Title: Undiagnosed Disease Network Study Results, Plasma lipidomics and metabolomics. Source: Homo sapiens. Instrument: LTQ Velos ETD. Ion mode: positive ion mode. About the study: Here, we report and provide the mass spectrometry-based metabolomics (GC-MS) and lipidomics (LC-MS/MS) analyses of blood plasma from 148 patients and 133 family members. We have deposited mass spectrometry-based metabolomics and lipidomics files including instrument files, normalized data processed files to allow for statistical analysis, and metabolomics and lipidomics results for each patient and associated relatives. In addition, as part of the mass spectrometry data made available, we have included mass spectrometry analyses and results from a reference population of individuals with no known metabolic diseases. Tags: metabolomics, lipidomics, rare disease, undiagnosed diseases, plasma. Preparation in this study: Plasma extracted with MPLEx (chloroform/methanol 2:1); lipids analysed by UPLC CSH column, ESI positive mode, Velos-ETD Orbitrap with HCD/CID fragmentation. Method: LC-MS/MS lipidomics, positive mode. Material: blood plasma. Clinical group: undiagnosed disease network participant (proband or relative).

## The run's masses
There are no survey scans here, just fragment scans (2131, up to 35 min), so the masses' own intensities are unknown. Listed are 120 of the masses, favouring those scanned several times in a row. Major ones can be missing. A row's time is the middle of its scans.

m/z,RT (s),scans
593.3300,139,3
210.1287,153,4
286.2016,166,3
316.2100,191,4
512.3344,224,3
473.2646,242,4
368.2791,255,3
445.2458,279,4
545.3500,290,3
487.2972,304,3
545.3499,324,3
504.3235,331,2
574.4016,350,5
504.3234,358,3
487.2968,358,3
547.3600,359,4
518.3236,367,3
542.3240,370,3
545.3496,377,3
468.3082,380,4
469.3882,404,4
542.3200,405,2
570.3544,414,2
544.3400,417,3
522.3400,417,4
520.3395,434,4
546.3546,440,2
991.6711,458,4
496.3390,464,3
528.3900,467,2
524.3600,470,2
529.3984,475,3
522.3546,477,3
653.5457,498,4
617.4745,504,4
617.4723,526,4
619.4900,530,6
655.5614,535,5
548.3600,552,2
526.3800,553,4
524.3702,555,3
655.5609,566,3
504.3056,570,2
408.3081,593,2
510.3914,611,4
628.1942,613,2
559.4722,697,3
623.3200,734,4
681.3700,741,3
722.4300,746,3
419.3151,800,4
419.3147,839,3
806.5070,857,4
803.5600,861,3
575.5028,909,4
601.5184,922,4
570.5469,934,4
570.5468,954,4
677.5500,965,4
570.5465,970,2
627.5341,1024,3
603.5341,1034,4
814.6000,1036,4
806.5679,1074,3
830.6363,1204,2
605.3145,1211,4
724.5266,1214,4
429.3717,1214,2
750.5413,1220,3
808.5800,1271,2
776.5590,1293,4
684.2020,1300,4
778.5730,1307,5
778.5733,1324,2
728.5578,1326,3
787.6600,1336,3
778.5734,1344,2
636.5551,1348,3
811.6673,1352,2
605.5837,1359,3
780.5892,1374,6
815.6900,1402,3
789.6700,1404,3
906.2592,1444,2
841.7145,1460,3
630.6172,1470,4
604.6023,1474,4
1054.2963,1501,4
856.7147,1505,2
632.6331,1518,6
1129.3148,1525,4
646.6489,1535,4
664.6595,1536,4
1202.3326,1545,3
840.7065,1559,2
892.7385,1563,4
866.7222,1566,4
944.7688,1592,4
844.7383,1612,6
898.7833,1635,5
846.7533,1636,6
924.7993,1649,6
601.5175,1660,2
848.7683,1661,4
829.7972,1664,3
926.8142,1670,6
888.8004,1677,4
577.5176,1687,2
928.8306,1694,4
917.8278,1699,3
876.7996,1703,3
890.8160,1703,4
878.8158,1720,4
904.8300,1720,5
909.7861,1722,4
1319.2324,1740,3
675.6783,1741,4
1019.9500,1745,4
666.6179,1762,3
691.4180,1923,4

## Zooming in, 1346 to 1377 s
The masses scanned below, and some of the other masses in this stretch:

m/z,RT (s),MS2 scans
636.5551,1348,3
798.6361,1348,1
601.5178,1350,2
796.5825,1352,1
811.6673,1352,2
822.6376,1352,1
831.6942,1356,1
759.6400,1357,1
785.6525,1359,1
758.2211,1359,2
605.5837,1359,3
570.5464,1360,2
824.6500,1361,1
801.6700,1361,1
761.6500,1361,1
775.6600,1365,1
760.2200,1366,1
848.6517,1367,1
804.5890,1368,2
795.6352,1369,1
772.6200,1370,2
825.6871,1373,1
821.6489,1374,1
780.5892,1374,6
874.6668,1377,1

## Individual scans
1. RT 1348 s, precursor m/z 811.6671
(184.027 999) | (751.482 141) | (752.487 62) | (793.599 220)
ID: Tentative composition C47H92N2O6P+. A better scan would help confirm this.

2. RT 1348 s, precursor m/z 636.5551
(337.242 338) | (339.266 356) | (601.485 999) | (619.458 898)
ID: Tentative composition C39H74NO5+. A better scan would help confirm this. Some main peaks are unassigned, so the spectrum may be mixed.

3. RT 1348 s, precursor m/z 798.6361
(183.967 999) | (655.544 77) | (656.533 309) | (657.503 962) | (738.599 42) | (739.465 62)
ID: Tentative composition C46H89NO7P+. A better scan would help confirm this. Some main peaks are unassigned, so the spectrum may be mixed.

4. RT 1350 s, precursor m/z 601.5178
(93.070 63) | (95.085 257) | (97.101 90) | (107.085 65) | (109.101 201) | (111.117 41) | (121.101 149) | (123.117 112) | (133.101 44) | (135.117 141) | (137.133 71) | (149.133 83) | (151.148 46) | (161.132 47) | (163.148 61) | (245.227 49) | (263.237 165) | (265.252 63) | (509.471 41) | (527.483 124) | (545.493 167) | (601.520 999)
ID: Tentative composition C39H69O4+. (p = 0.85).
Peak assignments:
  601.520 precursor
  545.493 C36H65O3+ (loss of C3H4O)
  527.483 C36H63O2+ (loss of C3H6O2)
  509.471 C36H61O+ (loss of C3H8O3)
  265.252 C18H33O+
  263.237 C18H31O+
  245.227 C18H29+
  163.148 C12H19+
  161.132 C12H17+
  151.148 C11H19+
  149.133 C11H17+
  137.133 C10H17+
  135.117 C10H15+
  133.101 C10H13+
  123.117 C9H15+
  121.101 C9H13+
  111.117 C8H15+
  109.101 C8H13+
  107.085 C8H11+
  97.101 C7H13+
  95.085 C7H11+
  93.070 C7H9+

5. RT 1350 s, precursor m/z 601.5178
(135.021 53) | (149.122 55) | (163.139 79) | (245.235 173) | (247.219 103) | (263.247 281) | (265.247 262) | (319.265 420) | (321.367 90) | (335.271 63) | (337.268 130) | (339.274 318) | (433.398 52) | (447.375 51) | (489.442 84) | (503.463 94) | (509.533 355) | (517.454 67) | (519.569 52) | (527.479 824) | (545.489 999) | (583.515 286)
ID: Tentative composition C39H69O4+. A better scan would help confirm this.

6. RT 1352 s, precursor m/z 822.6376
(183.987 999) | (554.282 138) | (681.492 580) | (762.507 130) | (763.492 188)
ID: Composition C48H89NO7P+; not identified further. A better scan would help confirm this.

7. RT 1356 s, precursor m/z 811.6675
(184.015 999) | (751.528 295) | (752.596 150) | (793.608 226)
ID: Likely the lipid SM 42:3;O2 (C47H91N2O6P, [M+H]+). A better scan would help confirm this. (p = 0.75).
Peak assignments:
  752.596 C44H83NO6P+ (loss of C3H9N)

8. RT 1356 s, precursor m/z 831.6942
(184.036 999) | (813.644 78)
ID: Tentative composition C47H96N2O7P+. A better scan would help confirm this.

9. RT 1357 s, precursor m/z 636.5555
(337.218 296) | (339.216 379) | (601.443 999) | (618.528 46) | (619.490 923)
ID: Tentative composition C39H74NO5+. Some main peaks are unassigned, so the spectrum may be mixed.

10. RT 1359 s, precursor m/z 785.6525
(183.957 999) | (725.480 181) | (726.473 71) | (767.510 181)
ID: Tentative composition C45H90N2O6P+. A better scan would help confirm this.

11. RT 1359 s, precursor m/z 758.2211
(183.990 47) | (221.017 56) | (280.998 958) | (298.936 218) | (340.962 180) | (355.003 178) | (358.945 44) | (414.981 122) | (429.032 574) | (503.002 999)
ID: Reads as siloxane background ion. A better scan would help confirm this. (p = 0.93)

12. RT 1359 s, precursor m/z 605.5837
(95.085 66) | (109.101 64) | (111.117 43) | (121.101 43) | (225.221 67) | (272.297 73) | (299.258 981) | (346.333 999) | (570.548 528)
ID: Reads as inorganic or metal-containing ion. A better scan would help confirm this. (p = 0.78)

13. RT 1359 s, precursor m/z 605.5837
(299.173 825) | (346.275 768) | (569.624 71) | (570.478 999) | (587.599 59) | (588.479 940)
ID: Reads as inorganic or metal-containing ion. A better scan would help confirm this. (p = 0.78)

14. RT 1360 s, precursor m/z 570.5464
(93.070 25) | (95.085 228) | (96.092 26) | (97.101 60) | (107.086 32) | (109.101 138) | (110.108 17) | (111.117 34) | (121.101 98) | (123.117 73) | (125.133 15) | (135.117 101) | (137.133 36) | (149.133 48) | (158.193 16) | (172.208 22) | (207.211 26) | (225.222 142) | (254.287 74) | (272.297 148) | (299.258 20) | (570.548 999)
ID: Low-mass fragments fit 149.133 C11H17+, 137.133 C10H17+, 135.117 C10H15+, 125.133 C9H17+, 123.117 C9H15+, 121.101 C9H13+, 109.101 C8H13+, 107.086 C8H11+, 97.101 C7H13+, 95.085 C7H11+, 93.070 C7H9+. No formula scored well. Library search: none.

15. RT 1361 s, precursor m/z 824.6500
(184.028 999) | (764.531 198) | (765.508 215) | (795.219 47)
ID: Tentative composition C48H91NO7P+. A better scan would help confirm this. (p = 0.71).
Peak assignments:
  184.028 C8H9O3P+•

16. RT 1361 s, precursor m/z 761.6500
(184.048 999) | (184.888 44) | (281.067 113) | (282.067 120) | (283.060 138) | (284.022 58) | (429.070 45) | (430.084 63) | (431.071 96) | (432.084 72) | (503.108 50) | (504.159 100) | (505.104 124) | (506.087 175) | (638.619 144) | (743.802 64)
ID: Tentative composition C43H90N2O6P+. A better scan would help confirm this.

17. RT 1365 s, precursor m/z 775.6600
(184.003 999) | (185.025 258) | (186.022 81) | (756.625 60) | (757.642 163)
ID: Tentative composition C44H90N2O6P+. What was isolated is the M+2 isotope of that ion.

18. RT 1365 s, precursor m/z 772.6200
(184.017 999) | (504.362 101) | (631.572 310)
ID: C44H87NO7P+; most likely C44H86NO7P as [M+H]+. No structure assigned. (p = 0.82). Class: Glycerophospholipids. A better scan would help confirm this.
Peak assignments:
  184.017 C7H7NO3P+

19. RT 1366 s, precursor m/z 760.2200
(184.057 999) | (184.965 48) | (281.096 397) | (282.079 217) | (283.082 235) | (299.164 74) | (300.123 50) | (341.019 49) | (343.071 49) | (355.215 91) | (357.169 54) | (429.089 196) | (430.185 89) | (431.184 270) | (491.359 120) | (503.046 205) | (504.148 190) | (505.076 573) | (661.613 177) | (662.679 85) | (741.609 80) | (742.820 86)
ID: Reads as siloxane background ion. A better scan would help confirm this. (p = 0.93)

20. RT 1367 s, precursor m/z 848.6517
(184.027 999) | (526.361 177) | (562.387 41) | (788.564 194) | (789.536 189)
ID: Tentative composition C50H91NO7P+. A better scan would help confirm this.

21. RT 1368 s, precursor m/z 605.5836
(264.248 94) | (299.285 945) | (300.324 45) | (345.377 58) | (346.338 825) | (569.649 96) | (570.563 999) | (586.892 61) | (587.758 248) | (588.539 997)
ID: Reads as inorganic or metal-containing ion. A better scan would help confirm this. (p = 0.78)

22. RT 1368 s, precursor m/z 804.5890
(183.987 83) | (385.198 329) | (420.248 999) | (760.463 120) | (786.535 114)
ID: Composition C47H83NO7P+; not identified further. A better scan would help confirm this.

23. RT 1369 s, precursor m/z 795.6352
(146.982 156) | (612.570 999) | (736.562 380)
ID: C44H89N2NaO6P+; most likely C44H89N2O6P as [M+Na]+. No structure assigned. (p = 0.76). Class: Sphingolipids.
Peak assignments:
  736.562 C41H80NNaO6P+ (loss of C3H9N)
  612.570 C39H75NNaO2+
  146.982 C2H5NaO4P+

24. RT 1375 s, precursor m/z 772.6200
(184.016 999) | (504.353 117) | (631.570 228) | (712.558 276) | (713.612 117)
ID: C44H87NO7P+; most likely C44H86NO7P as [M+H]+. No structure assigned. (p = 0.79). Class: Glycerophospholipids. A better scan would help confirm this.
Peak assignments:
  184.016 C7H7NO3P+

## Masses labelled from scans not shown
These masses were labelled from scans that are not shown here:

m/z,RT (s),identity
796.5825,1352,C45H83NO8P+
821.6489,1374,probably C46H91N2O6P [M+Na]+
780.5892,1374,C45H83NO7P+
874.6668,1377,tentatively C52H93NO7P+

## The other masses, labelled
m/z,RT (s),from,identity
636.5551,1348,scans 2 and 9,tentatively C39H74NO5+ (the spectrum may be mixed)
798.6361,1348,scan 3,tentatively C46H89NO7P+ (the spectrum may be mixed)
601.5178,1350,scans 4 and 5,tentatively C39H69O4+
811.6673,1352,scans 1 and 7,"likely SM 42:3;O2, C47H91N2O6P [M+H]+"
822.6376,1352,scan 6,probably C48H89NO7P+
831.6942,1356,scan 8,tentatively C47H96N2O7P+
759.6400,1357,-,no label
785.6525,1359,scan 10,tentatively C45H90N2O6P+
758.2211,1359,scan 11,probably a siloxane background ion
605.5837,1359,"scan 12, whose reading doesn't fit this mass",no label
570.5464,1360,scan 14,no label
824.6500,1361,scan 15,tentatively C48H91NO7P+
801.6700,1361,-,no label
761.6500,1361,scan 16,tentatively C43H90N2O6P+
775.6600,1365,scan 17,perhaps an isotope peak of C44H90N2O6P+
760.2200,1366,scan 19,probably a siloxane background ion
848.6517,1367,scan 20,tentatively C50H91NO7P+
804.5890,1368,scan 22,probably C47H83NO7P+
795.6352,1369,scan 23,probably C44H89N2O6P [M+Na]+
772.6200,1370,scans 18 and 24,probably C44H86NO7P [M+H]+
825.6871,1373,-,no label